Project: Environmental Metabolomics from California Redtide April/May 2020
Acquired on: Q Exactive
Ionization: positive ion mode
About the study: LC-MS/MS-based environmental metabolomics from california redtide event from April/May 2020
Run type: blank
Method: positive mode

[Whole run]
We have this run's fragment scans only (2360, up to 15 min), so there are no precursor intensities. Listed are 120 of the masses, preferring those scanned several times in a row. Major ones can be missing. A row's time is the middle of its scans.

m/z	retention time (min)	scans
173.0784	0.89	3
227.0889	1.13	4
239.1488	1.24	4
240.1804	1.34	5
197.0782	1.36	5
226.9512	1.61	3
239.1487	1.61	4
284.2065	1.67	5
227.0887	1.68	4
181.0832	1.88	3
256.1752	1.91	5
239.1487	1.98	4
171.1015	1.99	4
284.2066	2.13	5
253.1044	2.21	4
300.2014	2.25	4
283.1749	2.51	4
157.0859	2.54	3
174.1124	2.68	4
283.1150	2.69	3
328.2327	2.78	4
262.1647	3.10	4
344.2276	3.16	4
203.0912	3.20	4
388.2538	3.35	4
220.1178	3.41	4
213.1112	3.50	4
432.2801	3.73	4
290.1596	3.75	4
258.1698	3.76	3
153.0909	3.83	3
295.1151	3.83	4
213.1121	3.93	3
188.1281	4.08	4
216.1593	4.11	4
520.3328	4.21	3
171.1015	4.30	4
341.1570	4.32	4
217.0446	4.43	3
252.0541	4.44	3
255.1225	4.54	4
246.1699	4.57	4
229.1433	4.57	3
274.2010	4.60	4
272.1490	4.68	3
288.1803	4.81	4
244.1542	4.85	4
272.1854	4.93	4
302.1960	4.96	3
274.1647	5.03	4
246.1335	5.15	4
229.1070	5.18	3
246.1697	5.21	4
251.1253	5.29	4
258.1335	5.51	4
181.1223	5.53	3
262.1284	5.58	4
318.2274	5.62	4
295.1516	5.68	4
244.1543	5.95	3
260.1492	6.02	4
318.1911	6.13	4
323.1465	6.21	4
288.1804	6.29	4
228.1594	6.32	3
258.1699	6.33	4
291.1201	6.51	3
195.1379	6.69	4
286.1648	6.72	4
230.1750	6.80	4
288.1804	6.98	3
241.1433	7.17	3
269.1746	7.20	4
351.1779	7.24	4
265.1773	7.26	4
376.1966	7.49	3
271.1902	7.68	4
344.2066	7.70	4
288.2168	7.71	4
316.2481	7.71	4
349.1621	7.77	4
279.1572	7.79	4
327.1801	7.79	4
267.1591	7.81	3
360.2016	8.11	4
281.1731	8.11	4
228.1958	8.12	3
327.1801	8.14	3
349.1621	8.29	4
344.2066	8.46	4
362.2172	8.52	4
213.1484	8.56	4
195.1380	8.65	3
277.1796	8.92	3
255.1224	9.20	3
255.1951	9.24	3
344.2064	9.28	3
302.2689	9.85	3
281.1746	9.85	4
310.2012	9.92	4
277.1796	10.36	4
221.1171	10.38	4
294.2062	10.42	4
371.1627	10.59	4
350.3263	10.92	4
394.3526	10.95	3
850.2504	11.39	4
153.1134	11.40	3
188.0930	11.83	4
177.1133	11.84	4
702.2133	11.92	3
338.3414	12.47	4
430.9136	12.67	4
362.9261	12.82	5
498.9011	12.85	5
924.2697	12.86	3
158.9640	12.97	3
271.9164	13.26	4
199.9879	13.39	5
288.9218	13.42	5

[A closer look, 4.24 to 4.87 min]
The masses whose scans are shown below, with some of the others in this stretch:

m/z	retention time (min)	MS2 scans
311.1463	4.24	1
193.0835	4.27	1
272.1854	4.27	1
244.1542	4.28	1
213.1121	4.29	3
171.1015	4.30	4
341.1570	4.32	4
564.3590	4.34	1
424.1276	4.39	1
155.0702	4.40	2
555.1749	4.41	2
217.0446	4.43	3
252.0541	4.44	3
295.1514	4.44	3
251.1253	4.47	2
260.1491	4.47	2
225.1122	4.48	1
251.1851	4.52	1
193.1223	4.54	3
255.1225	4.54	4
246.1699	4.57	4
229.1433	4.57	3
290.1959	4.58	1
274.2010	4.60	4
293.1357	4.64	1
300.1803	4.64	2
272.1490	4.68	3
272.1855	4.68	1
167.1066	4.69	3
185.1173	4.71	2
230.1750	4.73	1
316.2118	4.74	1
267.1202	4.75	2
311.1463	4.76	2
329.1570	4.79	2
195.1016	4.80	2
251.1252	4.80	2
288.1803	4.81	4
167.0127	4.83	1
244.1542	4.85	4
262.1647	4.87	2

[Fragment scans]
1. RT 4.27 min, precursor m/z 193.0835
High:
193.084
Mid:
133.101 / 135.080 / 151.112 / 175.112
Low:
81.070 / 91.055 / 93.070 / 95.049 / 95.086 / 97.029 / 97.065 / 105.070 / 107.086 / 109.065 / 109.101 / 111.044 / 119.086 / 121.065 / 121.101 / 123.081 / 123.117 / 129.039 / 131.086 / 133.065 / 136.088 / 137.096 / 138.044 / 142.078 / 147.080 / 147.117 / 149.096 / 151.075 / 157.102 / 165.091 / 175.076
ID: Ion formula probably C9H14NaO3+.
Peak assignments: 193.084 precursor; 151.075 C9H11O2+; 135.080 C9H11O+; 133.065 C9H9O+; 121.065 C8H9O+; 119.086 C9H11+; 111.044 C6H7O2+; 109.101 C8H13+; 109.065 C7H9O+; 107.086 C8H11+; 105.070 C8H9+; 97.065 C6H9O+; 97.029 C5H5O2+; 95.086 C7H11+; 95.049 C6H7O+; 93.070 C7H9+; 91.055 C7H7+; 81.070 C6H9+

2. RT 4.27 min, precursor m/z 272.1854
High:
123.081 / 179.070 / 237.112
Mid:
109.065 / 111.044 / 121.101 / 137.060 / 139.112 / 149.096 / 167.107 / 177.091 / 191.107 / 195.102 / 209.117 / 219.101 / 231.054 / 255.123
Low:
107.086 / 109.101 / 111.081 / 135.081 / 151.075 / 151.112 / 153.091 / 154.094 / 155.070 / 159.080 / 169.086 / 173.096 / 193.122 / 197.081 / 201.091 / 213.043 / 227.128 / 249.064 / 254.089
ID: By mass alone: 139.112 C9H15O+, 111.044 C6H7O2+, 109.065 C7H9O+, 107.086 C8H11+. No confident formula. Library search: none.

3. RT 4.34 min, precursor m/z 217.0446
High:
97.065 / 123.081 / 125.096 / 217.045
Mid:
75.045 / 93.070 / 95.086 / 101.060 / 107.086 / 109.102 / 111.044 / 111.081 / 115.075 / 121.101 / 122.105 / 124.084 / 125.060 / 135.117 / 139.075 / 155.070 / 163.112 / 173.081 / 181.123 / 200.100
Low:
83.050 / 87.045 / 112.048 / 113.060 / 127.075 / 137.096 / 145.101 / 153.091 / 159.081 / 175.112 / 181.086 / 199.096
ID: By mass alone: 87.045 C4H7O2+, 75.045 C3H7O2+. Ranked ion formulas (unconfirmed): C9H14O2PS+ 0.09. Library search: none.

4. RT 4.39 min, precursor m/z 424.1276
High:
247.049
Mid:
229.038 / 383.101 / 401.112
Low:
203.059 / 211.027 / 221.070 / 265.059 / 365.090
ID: Likely metal adduct ion.

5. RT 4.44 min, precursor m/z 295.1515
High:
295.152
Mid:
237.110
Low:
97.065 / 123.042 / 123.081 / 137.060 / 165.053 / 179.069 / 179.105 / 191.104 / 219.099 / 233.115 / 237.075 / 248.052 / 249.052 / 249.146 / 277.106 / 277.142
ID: Ion formula probably C14H24NaO5+.
Peak assignments: 295.152 precursor; 277.142 C14H22NaO4+; 237.110 C11H18NaO4+; 237.075 C10H14NaO5+; 219.099 C11H16NaO3+; 191.104 C10H16NaO2+; 179.069 C8H12NaO3+; 123.042 C5H8NaO2+

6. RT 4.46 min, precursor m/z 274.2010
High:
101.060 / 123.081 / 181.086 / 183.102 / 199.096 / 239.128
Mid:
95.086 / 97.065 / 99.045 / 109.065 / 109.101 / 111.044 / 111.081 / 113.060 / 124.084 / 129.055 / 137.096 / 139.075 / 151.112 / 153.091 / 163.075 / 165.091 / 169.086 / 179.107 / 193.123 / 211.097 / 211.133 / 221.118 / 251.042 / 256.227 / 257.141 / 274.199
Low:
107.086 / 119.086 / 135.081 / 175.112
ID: Ion C14H28NO4+, likely [M+NH4]+ of C14H24O4; structure open.

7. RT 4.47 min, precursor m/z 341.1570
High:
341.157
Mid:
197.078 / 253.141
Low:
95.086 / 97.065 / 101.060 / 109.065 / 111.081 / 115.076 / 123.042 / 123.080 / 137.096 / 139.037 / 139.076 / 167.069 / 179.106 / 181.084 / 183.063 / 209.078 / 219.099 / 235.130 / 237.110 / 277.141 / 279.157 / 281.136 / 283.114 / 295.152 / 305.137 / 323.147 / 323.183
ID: Ion formula probably C15H26NaO7+.
Peak assignments: 341.157 precursor; 323.147 C15H24NaO6+; 295.152 C14H24NaO5+; 253.141 C12H22NaO4+; 237.110 C11H18NaO4+; 235.130 C12H20NaO3+; 219.099 C11H16NaO3+; 209.078 C9H14NaO4+; 197.078 C8H14NaO4+; 183.063 C7H12NaO4+; 139.037 C5H8NaO3+; 97.065 C6H9O+

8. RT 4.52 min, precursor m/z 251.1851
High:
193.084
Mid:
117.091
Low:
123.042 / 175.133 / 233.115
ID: Ion C12H27O5+, likely [M+H]+ of C12H26O5; structure open.

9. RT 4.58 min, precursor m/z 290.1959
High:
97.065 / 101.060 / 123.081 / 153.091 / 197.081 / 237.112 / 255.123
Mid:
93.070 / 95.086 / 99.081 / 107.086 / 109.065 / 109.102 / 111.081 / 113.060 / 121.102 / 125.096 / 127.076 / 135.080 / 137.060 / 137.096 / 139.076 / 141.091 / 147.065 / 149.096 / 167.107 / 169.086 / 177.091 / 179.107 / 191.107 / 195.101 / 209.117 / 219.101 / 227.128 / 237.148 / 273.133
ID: Ion C14H28NO5+, likely [M+NH4]+ of C14H24O5; structure open.
Peak assignments: 227.128 C12H19O4+; 209.117 C12H17O3+; 195.101 C11H15O3+; 191.107 C12H15O2+; 179.107 C11H15O2+; 177.091 C11H13O2+; 153.091 C9H13O2+; 149.096 C10H13O+; 147.065 C6H11O4+; 141.091 C8H13O2+; 139.076 C8H11O2+; 137.060 C8H9O2+; 135.080 C9H11O+; 127.076 C7H11O2+; 125.096 C8H13O+; 113.060 C6H9O2+; 111.081 C7H11O+; 109.102 C8H13+; 109.065 C7H9O+; 107.086 C8H11+; 101.060 C5H9O2+; 99.081 C6H11O+; 97.065 C6H9O+; 95.086 C7H11+; 93.070 C7H9+

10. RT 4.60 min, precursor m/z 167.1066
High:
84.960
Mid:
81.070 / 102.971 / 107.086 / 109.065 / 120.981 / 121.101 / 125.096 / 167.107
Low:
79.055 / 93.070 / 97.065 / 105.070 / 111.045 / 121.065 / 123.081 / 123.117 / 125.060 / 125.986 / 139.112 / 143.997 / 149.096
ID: Ion C10H15O2+, likely [M+H]+ of C10H14O2; structure open. Some main peaks are unassigned, so the spectrum may be mixed.

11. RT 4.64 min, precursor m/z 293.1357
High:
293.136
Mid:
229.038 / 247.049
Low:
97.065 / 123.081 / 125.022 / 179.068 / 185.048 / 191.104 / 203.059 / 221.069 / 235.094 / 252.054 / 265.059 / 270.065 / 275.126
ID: The ion is C14H22NaO5+. A better scan would help confirm this.

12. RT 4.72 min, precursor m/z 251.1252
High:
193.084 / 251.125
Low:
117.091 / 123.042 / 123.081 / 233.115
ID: Ion C12H20NaO4+, likely [M+Na]+ of C12H20O4; structure open.
Peak assignments: 251.125 precursor; 233.115 C12H18NaO3+; 193.084 C9H14NaO3+; 117.091 C6H13O2+

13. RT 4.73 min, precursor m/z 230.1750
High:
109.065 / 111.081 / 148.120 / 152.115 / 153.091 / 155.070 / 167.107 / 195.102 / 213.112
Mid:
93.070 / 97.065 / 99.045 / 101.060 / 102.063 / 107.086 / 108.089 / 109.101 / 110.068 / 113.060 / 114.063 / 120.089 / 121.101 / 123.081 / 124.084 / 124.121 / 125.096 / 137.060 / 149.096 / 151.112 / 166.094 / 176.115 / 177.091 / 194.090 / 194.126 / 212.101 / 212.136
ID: Ion formula probably C12H24NO3+. Some main peaks are unassigned, so the spectrum may be mixed.

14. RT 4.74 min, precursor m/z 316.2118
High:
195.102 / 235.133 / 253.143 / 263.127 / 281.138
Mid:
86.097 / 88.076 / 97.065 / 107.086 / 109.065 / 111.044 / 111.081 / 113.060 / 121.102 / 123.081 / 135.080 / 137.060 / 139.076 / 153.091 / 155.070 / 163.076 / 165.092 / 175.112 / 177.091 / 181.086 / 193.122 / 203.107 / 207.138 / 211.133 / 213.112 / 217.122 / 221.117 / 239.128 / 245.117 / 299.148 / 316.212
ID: By mass alone: 155.070 C8H11O3+, 139.076 C8H11O2+, 113.060 C6H9O2+, 111.081 C7H11O+, 111.044 C6H7O2+, 109.065 C7H9O+, 107.086 C8H11+, 97.065 C6H9O+, 88.076 C4H10NO+, 86.097 C5H12N+. Commonly read as 86.097 (leucine or isoleucine immonium), though other structures fit. No confident formula. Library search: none.

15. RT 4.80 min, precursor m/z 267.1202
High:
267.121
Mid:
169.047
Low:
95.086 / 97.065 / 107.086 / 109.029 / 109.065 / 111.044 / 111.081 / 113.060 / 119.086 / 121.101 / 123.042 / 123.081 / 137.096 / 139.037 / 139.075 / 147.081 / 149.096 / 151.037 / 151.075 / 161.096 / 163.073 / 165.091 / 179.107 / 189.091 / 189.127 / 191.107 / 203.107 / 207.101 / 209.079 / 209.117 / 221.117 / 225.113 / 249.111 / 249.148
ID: Ion C12H20NaO5+, likely [M+Na]+ of C12H20O5; structure open.
Peak assignments: 267.121 precursor; 249.111 C12H18NaO4+; 225.113 C12H17O4+; 209.079 C9H14NaO4+; 207.101 C10H16NaO3+; 191.107 C12H15O2+; 189.091 C12H13O2+; 179.107 C11H15O2+; 169.047 C6H10NaO4+; 165.091 C10H13O2+; 163.073 C8H12NaO2+; 161.096 C11H13O+; 151.075 C9H11O2+; 151.037 C6H8NaO3+; 149.096 C10H13O+; 147.081 C10H11O+; 139.075 C8H11O2+; 139.037 C5H8NaO3+; 123.042 C5H8NaO2+; 119.086 C9H11+; 113.060 C6H9O2+; 111.081 C7H11O+; 111.044 C6H7O2+; 109.065 C7H9O+; 109.029 C6H5O2+; 107.086 C8H11+; 97.065 C6H9O+; 95.086 C7H11+

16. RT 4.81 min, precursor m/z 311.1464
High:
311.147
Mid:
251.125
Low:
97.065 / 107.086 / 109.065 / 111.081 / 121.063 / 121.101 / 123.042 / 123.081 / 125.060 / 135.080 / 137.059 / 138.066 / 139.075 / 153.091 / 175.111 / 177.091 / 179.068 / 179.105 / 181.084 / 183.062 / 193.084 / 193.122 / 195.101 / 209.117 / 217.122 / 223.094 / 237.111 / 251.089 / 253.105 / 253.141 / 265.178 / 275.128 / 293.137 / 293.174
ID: Ion C14H24NaO6+, likely [M+Na]+ of C14H24O6; structure open.
Peak assignments: 311.147 precursor; 293.137 C14H22NaO5+; 253.141 C12H22NaO4+; 253.105 C11H18NaO5+; 251.125 C12H20NaO4+; 251.089 C11H16NaO5+; 237.111 C11H18NaO4+; 223.094 C10H16NaO4+; 217.122 C14H17O2+; 209.117 C12H17O3+; 195.101 C9H16NaO3+; 193.122 C12H17O2+; 193.084 C9H14NaO3+; 181.084 C8H14NaO3+; 179.105 C9H16NaO2+; 179.068 C8H12NaO3+; 177.091 C11H13O2+; 175.111 C12H15O+; 153.091 C9H13O2+; 139.075 C8H11O2+; 137.059 C8H9O2+; 135.080 C9H11O+; 125.060 C7H9O2+; 123.042 C5H8NaO2+; 121.063 C6H10NaO+; 111.081 C7H11O+; 109.065 C7H9O+; 107.086 C8H11+; 97.065 C6H9O+

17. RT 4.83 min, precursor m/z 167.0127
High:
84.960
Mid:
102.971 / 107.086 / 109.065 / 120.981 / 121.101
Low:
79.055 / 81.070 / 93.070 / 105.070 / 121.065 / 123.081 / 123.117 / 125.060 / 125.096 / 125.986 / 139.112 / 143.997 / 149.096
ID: Reads as calcium adduct ion (CaC5H7N2O2+).

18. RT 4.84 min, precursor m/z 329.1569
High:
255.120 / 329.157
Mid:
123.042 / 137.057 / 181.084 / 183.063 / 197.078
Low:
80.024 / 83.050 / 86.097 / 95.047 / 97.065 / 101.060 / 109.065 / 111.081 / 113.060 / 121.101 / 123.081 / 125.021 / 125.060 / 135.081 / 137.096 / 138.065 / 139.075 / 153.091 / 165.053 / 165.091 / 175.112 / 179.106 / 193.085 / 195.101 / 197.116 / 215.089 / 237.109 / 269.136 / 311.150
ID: Ion C14H26NaO7+, likely [M+Na]+ of C14H26O7; structure open.
Peak assignments: 329.157 precursor; 215.089 C8H16NaO5+; 197.116 C9H18NaO3+; 197.078 C8H14NaO4+; 195.101 C9H16NaO3+; 183.063 C7H12NaO4+; 181.084 C8H14NaO3+; 179.106 C9H16NaO2+; 175.112 C12H15O+; 165.091 C10H13O2+; 165.053 C7H10NaO3+; 153.091 C9H13O2+; 139.075 C8H11O2+; 137.057 C6H10NaO2+; 135.081 C9H11O+; 125.060 C7H9O2+; 125.021 C4H6NaO3+; 123.042 C5H8NaO2+; 113.060 C6H9O2+; 111.081 C7H11O+; 109.065 C7H9O+; 101.060 C5H9O2+; 97.065 C6H9O+; 95.047 C4H8NaO+; 83.050 C5H7O+

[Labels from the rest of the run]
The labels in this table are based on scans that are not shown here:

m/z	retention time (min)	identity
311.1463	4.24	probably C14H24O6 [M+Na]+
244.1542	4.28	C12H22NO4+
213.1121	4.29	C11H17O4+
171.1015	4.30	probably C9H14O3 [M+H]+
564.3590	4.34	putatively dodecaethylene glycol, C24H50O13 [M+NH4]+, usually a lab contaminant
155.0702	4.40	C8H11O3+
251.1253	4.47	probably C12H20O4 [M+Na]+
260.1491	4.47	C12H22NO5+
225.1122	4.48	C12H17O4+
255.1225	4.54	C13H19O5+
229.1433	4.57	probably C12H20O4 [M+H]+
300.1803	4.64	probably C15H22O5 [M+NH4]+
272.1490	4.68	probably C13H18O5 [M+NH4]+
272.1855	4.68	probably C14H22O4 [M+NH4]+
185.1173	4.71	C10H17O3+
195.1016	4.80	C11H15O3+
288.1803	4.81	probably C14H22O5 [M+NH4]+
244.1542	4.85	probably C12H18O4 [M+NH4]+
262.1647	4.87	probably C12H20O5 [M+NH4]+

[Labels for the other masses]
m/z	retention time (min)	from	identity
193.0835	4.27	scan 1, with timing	probably [M+Na]+ of the molecule that gives 171.1015 (C9H14O3)
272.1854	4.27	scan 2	no label
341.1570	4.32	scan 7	tentatively C15H26NaO7+
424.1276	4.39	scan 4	probably a metal adduct ion
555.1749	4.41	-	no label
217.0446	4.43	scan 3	no label
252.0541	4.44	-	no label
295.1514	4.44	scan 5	tentatively C14H24NaO5+
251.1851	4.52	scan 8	probably C12H26O5 [M+H]+
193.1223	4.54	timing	probably [M+H-2H2O]+ of the molecule that gives 229.1433 (C12H20O4)
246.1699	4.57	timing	probably [M+NH4]+ of the molecule that gives 229.1433 (C12H20O4)
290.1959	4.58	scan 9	probably C14H24O5 [M+NH4]+
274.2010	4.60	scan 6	probably C14H24O4 [M+NH4]+
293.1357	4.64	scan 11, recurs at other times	probably C14H22NaO5+ (perhaps background, or a peak's tail)
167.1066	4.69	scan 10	probably C10H14O2 [M+H]+ (the spectrum may be mixed)
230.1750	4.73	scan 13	tentatively C12H24NO3+ (the spectrum may be mixed)
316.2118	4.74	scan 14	no label
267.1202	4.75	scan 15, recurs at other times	probably C12H20O5 [M+Na]+ (perhaps background, or a peak's tail)
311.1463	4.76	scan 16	probably C14H24O6 [M+Na]+
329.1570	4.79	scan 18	probably C14H26O7 [M+Na]+
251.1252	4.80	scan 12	probably C12H20O4 [M+Na]+
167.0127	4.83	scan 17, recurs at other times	probably a calcium adduct ion (perhaps background, or a peak's tail)

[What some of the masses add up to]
- At 4.30 min, 2 masses probably come from one molecule, C9H14O3: 171.1015 [M+H]+ and 193.0835 [M+Na]+.
- At 4.57 min, 3 masses probably come from one molecule, C12H20O4: 229.1433 [M+H]+, 246.1699 [M+NH4]+ and 193.1223 [M+H-2H2O]+.